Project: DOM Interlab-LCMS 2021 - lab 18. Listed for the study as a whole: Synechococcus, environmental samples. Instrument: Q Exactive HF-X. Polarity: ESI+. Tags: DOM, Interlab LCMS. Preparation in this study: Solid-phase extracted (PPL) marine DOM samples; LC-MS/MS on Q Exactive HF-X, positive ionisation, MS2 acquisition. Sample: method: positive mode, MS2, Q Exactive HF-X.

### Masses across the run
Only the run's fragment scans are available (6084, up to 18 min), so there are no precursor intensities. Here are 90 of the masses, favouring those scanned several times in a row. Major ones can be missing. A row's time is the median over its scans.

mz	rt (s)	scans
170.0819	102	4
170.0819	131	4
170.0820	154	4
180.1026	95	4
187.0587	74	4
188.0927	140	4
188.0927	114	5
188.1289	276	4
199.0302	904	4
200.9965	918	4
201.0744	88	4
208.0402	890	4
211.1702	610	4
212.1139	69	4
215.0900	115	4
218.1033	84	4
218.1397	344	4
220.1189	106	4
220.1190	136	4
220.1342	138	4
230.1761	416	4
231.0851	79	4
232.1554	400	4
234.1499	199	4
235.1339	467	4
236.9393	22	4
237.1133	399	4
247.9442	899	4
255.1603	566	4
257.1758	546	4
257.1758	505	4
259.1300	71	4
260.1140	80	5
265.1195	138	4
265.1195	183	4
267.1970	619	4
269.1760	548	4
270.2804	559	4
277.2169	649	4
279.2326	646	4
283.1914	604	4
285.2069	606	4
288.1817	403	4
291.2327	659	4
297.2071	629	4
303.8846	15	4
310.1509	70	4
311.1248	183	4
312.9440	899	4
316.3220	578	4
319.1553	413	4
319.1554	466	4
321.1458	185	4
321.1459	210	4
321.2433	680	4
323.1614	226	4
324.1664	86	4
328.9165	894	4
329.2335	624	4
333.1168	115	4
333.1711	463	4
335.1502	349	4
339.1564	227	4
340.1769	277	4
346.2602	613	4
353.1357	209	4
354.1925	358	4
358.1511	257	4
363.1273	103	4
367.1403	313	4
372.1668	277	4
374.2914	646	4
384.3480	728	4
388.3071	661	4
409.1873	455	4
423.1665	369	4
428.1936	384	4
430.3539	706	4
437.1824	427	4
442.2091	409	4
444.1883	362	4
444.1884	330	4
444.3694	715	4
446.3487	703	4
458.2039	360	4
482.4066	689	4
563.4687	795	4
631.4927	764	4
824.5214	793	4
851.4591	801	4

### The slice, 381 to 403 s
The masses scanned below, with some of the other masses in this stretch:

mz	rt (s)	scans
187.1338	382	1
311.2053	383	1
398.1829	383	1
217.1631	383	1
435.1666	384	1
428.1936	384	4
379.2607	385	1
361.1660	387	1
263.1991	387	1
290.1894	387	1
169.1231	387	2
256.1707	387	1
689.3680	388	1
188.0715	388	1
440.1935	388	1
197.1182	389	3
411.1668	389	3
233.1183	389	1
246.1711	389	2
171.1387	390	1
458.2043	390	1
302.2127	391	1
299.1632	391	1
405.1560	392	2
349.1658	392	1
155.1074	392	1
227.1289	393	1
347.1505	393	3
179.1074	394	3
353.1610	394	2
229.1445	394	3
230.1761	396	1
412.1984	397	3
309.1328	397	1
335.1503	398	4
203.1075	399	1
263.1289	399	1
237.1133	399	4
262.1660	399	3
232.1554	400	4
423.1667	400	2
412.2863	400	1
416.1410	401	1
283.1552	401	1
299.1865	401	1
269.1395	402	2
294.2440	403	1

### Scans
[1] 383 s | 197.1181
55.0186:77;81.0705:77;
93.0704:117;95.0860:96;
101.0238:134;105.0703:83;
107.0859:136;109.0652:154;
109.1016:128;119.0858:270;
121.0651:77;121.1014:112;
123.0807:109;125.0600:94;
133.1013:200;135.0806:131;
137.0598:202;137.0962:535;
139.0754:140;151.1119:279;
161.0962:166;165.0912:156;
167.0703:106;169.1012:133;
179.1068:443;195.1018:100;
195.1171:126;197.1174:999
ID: The ion is C11H17O3+.
Peaks: m/z 55.0186 C3H3O+; m/z 81.0705 C6H9+; m/z 93.0704 C7H9+; m/z 95.0860 C7H11+; m/z 101.0238 C4H5O3+ loss of C7H12; m/z 105.0703 C8H9+ loss of C3H8O3; m/z 107.0859 C8H11+ loss of C3H6O3; m/z 109.0652 C7H9O+ loss of C4H8O2; m/z 109.1016 C8H13+ loss of C3H4O3; m/z 119.0858 C9H11+ loss of C2H6O3; m/z 121.0651 C8H9O+ loss of C3H8O2; m/z 121.1014 C9H13+ loss of C2H4O3; m/z 123.0807 C8H11O+ loss of C3H6O2; m/z 125.0600 C7H9O2+ loss of C4H8O; m/z 133.1013 C10H13+ loss of CH2O2 + H2O; m/z 135.0806 C9H11O+ loss of C2H6O2; m/z 137.0598 C8H9O2+ loss of C3H8O; m/z 137.0962 C9H13O+ loss of C2H4O2; m/z 139.0754 C8H11O2+ loss of C3H6O; m/z 151.1119 C10H15O+ loss of CH2O2; m/z 161.0962 C11H13O+ loss of 2 H2O; m/z 165.0912 C10H13O2+ loss of CH4O; m/z 167.0703 C9H11O3+ loss of C2H6; m/z 179.1068 C11H15O2+ loss of H2O; m/z 197.1174 C11H17O3+ precursor

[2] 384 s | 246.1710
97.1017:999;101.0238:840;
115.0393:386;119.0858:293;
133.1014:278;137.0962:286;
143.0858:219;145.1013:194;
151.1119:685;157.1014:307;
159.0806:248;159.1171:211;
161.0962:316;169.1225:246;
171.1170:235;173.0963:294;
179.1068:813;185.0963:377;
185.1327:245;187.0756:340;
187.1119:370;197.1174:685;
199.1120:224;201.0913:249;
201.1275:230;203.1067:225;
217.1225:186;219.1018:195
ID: Ion C12H24NO4+, likely [M+NH4]+ of C12H20O4; structure open.
Peaks: m/z 97.1017 C7H13+; m/z 101.0238 C4H5O3+; m/z 115.0393 C5H7O3+; m/z 119.0858 C9H11+; m/z 133.1014 C10H13+; m/z 137.0962 C9H13O+; m/z 143.0858 C11H11+; m/z 145.1013 C11H13+; m/z 151.1119 C10H15O+; m/z 157.1014 C12H13+; m/z 161.0962 C11H13O+; m/z 169.1225 C10H17O2+ loss of C2H7NO2; m/z 179.1068 C11H15O2+; m/z 197.1174 C11H17O3+

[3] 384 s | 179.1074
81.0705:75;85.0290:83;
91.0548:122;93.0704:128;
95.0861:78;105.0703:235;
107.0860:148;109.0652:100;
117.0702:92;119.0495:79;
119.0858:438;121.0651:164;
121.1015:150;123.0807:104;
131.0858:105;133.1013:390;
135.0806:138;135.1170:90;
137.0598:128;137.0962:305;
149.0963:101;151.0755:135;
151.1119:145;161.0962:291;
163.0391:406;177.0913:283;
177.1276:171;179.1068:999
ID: Ion C11H15O2+, likely [M+H]+ of C11H14O2; structure open.
Peaks: m/z 81.0705 C6H9+ loss of C5H6O2; m/z 85.0290 C4H5O2+ loss of C7H10; m/z 91.0548 C7H7+ loss of C4H8O2; m/z 93.0704 C7H9+ loss of C4H6O2; m/z 95.0861 C7H11+ loss of C4H4O2; m/z 105.0703 C8H9+ loss of C3H6O2; m/z 107.0860 C8H11+ loss of C3H4O2; m/z 109.0652 C7H9O+ loss of C4H6O; m/z 117.0702 C9H9+ loss of C2H6O2; m/z 119.0495 C8H7O+ loss of C3H8O; m/z 119.0858 C9H11+ loss of C2H4O2; m/z 121.0651 C8H9O+ loss of C3H6O; m/z 121.1015 C9H13+ loss of C2H2O2; m/z 123.0807 C8H11O+ loss of C3H4O; m/z 131.0858 C10H11+ loss of CH4O2; m/z 133.1013 C10H13+ loss of CH2O2; m/z 135.0806 C9H11O+ loss of C2H4O; m/z 135.1170 C10H15+ loss of CO2; m/z 137.0598 C8H9O2+ loss of C3H6; m/z 137.0962 C9H13O+ loss of C2H2O; m/z 149.0963 C10H13O+ loss of CH2O; m/z 151.0755 C9H11O2+ loss of C2H4; m/z 151.1119 C10H15O+ loss of CO; m/z 161.0962 C11H13O+ loss of H2O; m/z 179.1068 C11H15O2+ precursor
Ranked candidates: Loliolide, CC1(C)CC(O)CC2(C)OC(=O)C=C12 as [M+H-H2O]+ 19%; 4a,7-dimethyl-6,8a-dihydro-5H-chromen-2-one, CC1=CC2OC(=O)C=CC2(C)CC1 as [M+H]+ 4%; something else 77%

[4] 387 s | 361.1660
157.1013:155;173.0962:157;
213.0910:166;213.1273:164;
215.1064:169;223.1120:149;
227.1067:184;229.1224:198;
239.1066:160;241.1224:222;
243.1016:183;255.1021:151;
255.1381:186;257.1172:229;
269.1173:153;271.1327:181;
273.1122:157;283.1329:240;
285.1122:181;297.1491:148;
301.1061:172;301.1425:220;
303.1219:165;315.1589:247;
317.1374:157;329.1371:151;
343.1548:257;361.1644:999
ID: Ion C20H25O6+, likely [M+H]+ of C20H24O6; structure open.
Peaks: m/z 157.1013 C12H13+; m/z 173.0962 C12H13O+; m/z 213.0910 C14H13O2+; m/z 213.1273 C15H17O+; m/z 215.1064 C14H15O2+; m/z 223.1120 C16H15O+; m/z 227.1067 C15H15O2+; m/z 229.1224 C15H17O2+; m/z 239.1066 C16H15O2+; m/z 241.1224 C16H17O2+; m/z 243.1016 C15H15O3+; m/z 255.1021 C16H15O3+; m/z 255.1381 C17H19O2+; m/z 257.1172 C16H17O3+; m/z 269.1173 C17H17O3+ loss of C3H8O3; m/z 271.1327 C17H19O3+ loss of C3H6O3; m/z 273.1122 C16H17O4+ loss of C4H8O2; m/z 283.1329 C18H19O3+ loss of C2H6O3; m/z 285.1122 C17H17O4+ loss of C3H8O2; m/z 297.1491 C19H21O3+ loss of CH2O2 + H2O; m/z 315.1589 C19H23O4+ loss of CH2O2; m/z 343.1548 C20H23O5+ loss of H2O; m/z 361.1644 C20H25O6+ precursor
Ranked candidates for C20H24O6 [M+H]+: Triptolide, CC(C)C12OC1C1OC13C1(C)CCC4=C(COC4=O)C1CC1OC13C2O 22%; something else 78%

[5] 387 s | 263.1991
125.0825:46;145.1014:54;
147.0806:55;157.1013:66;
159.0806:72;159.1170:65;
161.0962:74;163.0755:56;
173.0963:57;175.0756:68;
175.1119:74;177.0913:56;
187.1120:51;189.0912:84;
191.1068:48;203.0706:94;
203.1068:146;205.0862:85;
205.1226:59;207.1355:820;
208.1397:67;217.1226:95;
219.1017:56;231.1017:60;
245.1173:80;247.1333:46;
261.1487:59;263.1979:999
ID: Ion C13H23N6+, likely [M+H]+ of C13H22N6; structure open. Likely class: Triazines. A better scan would help confirm this.
Peaks: m/z 125.0825 C5H9N4+; m/z 207.1355 C9H15N6+ loss of C4H8; m/z 263.1979 C13H23N6+ precursor
Ranked candidates for C13H22N6 [M+H]+: CC(C)(C)Nc1nc(NC2CC2)nc(NC2CC2)n1 (in silico) 13%; something else 87%

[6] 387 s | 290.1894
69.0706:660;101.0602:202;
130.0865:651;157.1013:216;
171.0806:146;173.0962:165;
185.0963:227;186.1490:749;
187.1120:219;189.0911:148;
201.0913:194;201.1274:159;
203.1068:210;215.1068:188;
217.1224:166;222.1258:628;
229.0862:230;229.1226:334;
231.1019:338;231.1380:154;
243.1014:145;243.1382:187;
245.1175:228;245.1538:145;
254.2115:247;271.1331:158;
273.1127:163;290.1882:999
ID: Tentative formulas, best first: C14H29NO3P+, score 0.25. Precursor loses HCl to 254.2115, C5H8 to 222.1258. Fragments with one fitting formula: 157.1013 C12H13+, 101.0602 C5H9O2+, 69.0706 C5H9+.

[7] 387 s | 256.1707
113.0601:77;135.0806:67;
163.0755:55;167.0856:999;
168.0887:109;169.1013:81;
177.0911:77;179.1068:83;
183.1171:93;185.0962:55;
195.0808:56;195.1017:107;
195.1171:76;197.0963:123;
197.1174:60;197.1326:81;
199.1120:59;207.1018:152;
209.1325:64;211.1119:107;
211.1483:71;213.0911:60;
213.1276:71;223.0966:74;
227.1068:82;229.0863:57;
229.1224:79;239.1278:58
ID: Tentative composition C17H22NO+. Likely class: Benzene and substituted derivatives.
Peaks: m/z 135.0806 C9H11O+; m/z 167.0856 C13H11+ loss of C4H11NO; m/z 169.1013 C13H13+ loss of C4H9NO; m/z 183.1171 C14H15+ loss of C3H7NO; m/z 185.0962 C13H13O+ loss of C4H9N; m/z 195.1171 C15H15+ loss of C2H7NO; m/z 197.0963 C14H13O+ loss of C3H9N; m/z 197.1326 C15H17+ loss of C2H5NO; m/z 199.1120 C14H15O+ loss of C3H7N; m/z 209.1325 C16H17+ loss of CH5NO; m/z 211.1119 C15H15O+ loss of C2H7N; m/z 211.1483 C16H19+ loss of CH3NO; m/z 213.1276 C15H17O+ loss of C2H5N

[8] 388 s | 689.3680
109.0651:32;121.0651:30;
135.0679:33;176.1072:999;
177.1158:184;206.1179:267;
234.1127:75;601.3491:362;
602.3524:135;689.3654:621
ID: Tentative formulas, best first: C36H53N2O11+, score 0.09.

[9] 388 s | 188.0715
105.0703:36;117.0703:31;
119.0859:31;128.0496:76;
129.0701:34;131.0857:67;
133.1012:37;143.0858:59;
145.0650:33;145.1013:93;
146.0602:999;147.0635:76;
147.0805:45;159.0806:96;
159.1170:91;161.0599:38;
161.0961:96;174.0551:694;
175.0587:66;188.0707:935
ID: The ion is C11H10NO2+.
Peaks: m/z 128.0496 C9H6N+ loss of C2H4O2; m/z 146.0602 C9H8NO+ loss of C2H2O; m/z 174.0551 C10H8NO2+ loss of CH2; m/z 188.0707 C11H10NO2+ precursor

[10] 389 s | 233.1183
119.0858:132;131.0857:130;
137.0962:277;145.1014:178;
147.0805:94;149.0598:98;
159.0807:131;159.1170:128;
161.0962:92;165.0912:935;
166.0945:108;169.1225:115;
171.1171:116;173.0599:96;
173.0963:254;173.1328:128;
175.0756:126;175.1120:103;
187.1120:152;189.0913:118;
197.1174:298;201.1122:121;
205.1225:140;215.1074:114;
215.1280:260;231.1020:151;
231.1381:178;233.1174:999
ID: The ion is C14H17O3+.
Peaks: m/z 119.0858 C9H11+; m/z 131.0857 C10H11+; m/z 137.0962 C9H13O+ loss of C5H4O2; m/z 145.1014 C11H13+ loss of C3H4O3; m/z 147.0805 C10H11O+ loss of C4H6O2; m/z 149.0598 C9H9O2+ loss of C5H8O; m/z 159.0807 C11H11O+ loss of C3H6O2; m/z 159.1170 C12H15+ loss of C2H2O3; m/z 161.0962 C11H13O+ loss of C3H4O2; m/z 165.0912 C10H13O2+ loss of C4H4O; m/z 171.1171 C13H15+ loss of CH2O3; m/z 173.0599 C11H9O2+ loss of C3H8O; m/z 173.0963 C12H13O+ loss of C2H4O2; m/z 175.0756 C11H11O2+ loss of C3H6O; m/z 175.1120 C12H15O+ loss of C2H2O2; m/z 187.1120 C13H15O+ loss of CH2O2; m/z 189.0913 C12H13O2+ loss of C2H4O; m/z 205.1225 C13H17O2+ loss of CO; m/z 215.1074 C14H15O2+ loss of H2O; m/z 233.1174 C14H17O3+ precursor

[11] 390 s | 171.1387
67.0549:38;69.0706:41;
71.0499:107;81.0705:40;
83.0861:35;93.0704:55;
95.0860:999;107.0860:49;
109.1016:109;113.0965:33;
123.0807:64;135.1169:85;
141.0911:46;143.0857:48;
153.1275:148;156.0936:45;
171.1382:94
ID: Ion C10H19O2+, likely [M+H]+ of C10H18O2; structure open.
Peaks: m/z 69.0706 C5H9+; m/z 71.0499 C4H7O+; m/z 93.0704 C7H9+; m/z 95.0860 C7H11+ loss of C3H8O2; m/z 107.0860 C8H11+; m/z 109.1016 C8H13+ loss of C2H6O2; m/z 123.0807 C8H11O+; m/z 135.1169 C10H15+ loss of 2 H2O; m/z 141.0911 C8H13O2+ loss of C2H6; m/z 153.1275 C10H17O+ loss of H2O; m/z 171.1382 C10H19O2+ precursor

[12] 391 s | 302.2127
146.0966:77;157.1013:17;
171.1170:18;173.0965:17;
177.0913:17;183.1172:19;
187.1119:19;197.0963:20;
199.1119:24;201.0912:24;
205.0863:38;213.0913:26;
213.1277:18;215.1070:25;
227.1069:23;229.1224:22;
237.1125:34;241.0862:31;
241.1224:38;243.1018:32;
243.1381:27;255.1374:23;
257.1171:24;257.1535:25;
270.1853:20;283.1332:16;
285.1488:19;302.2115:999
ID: Tentative composition C19H28NO2+.
Peaks: m/z 146.0966 C10H12N+; m/z 157.1013 C12H13+; m/z 171.1170 C13H15+; m/z 173.0965 C12H13O+; m/z 177.0913 C11H13O2+; m/z 183.1172 C14H15+; m/z 187.1119 C13H15O+; m/z 199.1119 C14H15O+; m/z 201.0912 C13H13O2+; m/z 213.1277 C15H17O+ loss of C4H11NO; m/z 215.1070 C14H15O2+ loss of C5H13N; m/z 229.1224 C15H17O2+ loss of C4H11N; m/z 243.1381 C16H19O2+ loss of C3H9N; m/z 257.1535 C17H21O2+ loss of C2H7N; m/z 270.1853 C18H24NO+ loss of CH4O; m/z 302.2115 C19H28NO2+ precursor

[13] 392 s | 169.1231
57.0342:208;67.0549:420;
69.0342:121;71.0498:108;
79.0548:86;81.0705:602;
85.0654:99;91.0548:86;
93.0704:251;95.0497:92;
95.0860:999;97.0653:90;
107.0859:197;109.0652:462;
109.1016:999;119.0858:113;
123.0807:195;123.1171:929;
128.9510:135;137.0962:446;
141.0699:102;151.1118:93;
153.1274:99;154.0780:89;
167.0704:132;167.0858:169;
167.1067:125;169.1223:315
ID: The ion is C10H17O2+.
Peaks: m/z 57.0342 C3H5O+; m/z 67.0549 C5H7+; m/z 69.0342 C4H5O+; m/z 71.0498 C4H7O+ loss of C6H10O; m/z 79.0548 C6H7+ loss of C4H10O2; m/z 81.0705 C6H9+ loss of C4H8O2; m/z 85.0654 C5H9O+ loss of C5H8O; m/z 91.0548 C7H7+; m/z 93.0704 C7H9+ loss of C3H8O2; m/z 95.0497 C6H7O+ loss of C4H10O; m/z 95.0860 C7H11+ loss of C3H6O2; m/z 97.0653 C6H9O+ loss of C4H8O; m/z 107.0859 C8H11+ loss of C2H6O2; m/z 109.0652 C7H9O+ loss of C3H8O; m/z 109.1016 C8H13+ loss of C2H4O2; m/z 119.0858 C9H11+; m/z 123.0807 C8H11O+ loss of C2H6O; m/z 123.1171 C9H15+ loss of CH2O2; m/z 137.0962 C9H13O+ loss of CH4O; m/z 151.1118 C10H15O+ loss of H2O; m/z 169.1223 C10H17O2+ precursor

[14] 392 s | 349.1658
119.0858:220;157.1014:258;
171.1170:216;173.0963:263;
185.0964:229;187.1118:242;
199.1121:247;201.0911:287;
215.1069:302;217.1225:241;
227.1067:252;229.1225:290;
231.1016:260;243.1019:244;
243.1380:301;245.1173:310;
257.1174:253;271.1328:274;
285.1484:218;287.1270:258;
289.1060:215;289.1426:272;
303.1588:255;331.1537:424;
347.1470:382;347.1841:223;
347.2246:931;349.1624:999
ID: Precursor loses CH2O2 to 303.1588, CH2O2 + H2O to 285.1484, C5H8O4 to 217.1225, C6H10O5 to 187.1118. Fragments with one fitting formula: 171.1170 C13H15+, 157.1014 C12H13+, 119.0858 C9H11+.

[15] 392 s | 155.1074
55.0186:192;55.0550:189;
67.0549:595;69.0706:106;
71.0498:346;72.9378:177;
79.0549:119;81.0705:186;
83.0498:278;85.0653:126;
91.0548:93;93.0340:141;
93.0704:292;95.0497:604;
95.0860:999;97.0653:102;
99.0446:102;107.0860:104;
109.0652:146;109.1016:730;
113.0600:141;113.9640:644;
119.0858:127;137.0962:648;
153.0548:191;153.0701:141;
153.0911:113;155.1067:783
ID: The ion is C9H15O2+.
Peaks: m/z 55.0186 C3H3O+; m/z 55.0550 C4H7+; m/z 67.0549 C5H7+ loss of C4H8O2; m/z 69.0706 C5H9+ loss of C4H6O2; m/z 71.0498 C4H7O+ loss of C5H8O; m/z 79.0549 C6H7+ loss of C3H8O2; m/z 81.0705 C6H9+ loss of C3H6O2; m/z 83.0498 C5H7O+ loss of C4H8O; m/z 85.0653 C5H9O+ loss of C4H6O; m/z 91.0548 C7H7+; m/z 93.0340 C6H5O+; m/z 93.0704 C7H9+ loss of C2H6O2; m/z 95.0497 C6H7O+ loss of C3H8O; m/z 95.0860 C7H11+ loss of C2H4O2; m/z 97.0653 C6H9O+ loss of C3H6O; m/z 99.0446 C5H7O2+ loss of C4H8; m/z 107.0860 C8H11+ loss of CH4O2; m/z 109.0652 C7H9O+ loss of C2H6O; m/z 109.1016 C8H13+ loss of CH2O2; m/z 113.0600 C6H9O2+ loss of C3H6; m/z 119.0858 C9H11+ loss of 2 H2O; m/z 137.0962 C9H13O+ loss of H2O; m/z 155.1067 C9H15O2+ precursor

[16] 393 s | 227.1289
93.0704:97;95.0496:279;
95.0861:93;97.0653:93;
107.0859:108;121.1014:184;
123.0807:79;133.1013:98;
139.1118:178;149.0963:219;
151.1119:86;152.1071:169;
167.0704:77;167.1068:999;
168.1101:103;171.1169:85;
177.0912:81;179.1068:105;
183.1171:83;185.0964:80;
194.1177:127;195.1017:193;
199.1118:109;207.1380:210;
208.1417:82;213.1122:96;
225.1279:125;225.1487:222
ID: The ion is C12H19O4+.
Peaks: m/z 93.0704 C7H9+; m/z 95.0496 C6H7O+; m/z 95.0861 C7H11+; m/z 97.0653 C6H9O+; m/z 107.0859 C8H11+; m/z 121.1014 C9H13+; m/z 123.0807 C8H11O+; m/z 133.1013 C10H13+ loss of C2H6O4; m/z 139.1118 C9H15O+ loss of C3H4O3; m/z 149.0963 C10H13O+ loss of C2H6O3; m/z 151.1119 C10H15O+ loss of C2H4O3; m/z 167.0704 C9H11O3+ loss of C3H8O; m/z 167.1068 C10H15O2+ loss of C2H4O2; m/z 177.0912 C11H13O2+; m/z 179.1068 C11H15O2+ loss of CH4O2; m/z 195.1017 C11H15O3+ loss of CH4O; m/z 213.1122 C11H17O4+ loss of CH2

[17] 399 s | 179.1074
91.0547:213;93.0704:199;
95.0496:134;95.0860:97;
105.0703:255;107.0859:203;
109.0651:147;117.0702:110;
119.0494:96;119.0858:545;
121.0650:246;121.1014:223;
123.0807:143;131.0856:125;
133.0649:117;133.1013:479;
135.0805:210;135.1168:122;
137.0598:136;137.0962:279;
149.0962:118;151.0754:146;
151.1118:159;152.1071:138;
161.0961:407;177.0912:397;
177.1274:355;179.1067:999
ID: The ion is C11H15O2+.
Peaks: m/z 91.0547 C7H7+ loss of C4H8O2; m/z 93.0704 C7H9+ loss of C4H6O2; m/z 95.0496 C6H7O+ loss of C5H8O; m/z 95.0860 C7H11+ loss of C4H4O2; m/z 105.0703 C8H9+ loss of C3H6O2; m/z 107.0859 C8H11+ loss of C3H4O2; m/z 109.0651 C7H9O+ loss of C4H6O; m/z 117.0702 C9H9+ loss of C2H6O2; m/z 119.0494 C8H7O+ loss of C3H8O; m/z 119.0858 C9H11+ loss of C2H4O2; m/z 121.0650 C8H9O+ loss of C3H6O; m/z 121.1014 C9H13+ loss of C2H2O2; m/z 123.0807 C8H11O+ loss of C3H4O; m/z 131.0856 C10H11+ loss of CH4O2; m/z 133.0649 C9H9O+ loss of C2H6O; m/z 133.1013 C10H13+ loss of CH2O2; m/z 135.0805 C9H11O+ loss of C2H4O; m/z 135.1168 C10H15+ loss of CO2; m/z 137.0598 C8H9O2+ loss of C3H6; m/z 137.0962 C9H13O+ loss of C2H2O; m/z 149.0962 C10H13O+ loss of CH2O; m/z 151.0754 C9H11O2+ loss of C2H4; m/z 151.1118 C10H15O+ loss of CO; m/z 161.0961 C11H13O+ loss of H2O; m/z 179.1067 C11H15O2+ precursor

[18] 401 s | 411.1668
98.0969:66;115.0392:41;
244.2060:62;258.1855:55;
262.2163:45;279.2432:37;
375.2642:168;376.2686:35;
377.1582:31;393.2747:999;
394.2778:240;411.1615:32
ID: The ion is C20H27O9+. A better scan would help confirm this.

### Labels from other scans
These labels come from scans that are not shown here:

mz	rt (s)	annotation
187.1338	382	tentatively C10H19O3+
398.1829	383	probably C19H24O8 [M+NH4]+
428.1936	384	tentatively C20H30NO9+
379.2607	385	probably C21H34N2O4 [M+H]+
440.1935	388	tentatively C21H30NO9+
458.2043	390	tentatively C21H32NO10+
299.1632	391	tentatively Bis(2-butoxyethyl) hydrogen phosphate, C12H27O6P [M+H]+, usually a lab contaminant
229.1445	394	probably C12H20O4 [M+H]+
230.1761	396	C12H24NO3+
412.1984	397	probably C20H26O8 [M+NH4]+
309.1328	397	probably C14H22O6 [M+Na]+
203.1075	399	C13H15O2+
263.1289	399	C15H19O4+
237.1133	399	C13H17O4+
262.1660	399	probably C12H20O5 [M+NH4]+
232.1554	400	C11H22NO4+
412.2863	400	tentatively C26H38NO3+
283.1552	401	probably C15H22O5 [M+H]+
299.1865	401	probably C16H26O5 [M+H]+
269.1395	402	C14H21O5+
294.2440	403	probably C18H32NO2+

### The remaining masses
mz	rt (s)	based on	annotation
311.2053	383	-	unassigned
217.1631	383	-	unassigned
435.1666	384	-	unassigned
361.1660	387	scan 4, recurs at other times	probably C20H24O6 [M+H]+ (perhaps background, or a peak's tail)
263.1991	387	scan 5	probably C13H22N6 [M+H]+
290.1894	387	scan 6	unassigned
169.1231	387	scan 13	C10H17O2+
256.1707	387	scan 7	tentatively C17H22NO+
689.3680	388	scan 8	unassigned
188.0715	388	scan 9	C11H10NO2+
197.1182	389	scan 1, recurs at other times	C11H17O3+ (perhaps background, or a peak's tail)
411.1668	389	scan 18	probably C20H27O9+
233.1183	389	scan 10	C14H17O3+
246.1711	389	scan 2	probably C12H20O4 [M+NH4]+
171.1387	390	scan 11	probably C10H18O2 [M+H]+
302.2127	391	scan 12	tentatively C19H28NO2+
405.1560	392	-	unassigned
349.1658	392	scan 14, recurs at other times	unassigned (perhaps background, or a peak's tail)
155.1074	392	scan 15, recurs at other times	C9H15O2+ (perhaps background, or a peak's tail)
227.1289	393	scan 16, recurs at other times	C12H19O4+ (perhaps background, or a peak's tail)
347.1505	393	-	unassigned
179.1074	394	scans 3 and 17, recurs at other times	probably C11H14O2 [M+H]+ (perhaps background, or a peak's tail)
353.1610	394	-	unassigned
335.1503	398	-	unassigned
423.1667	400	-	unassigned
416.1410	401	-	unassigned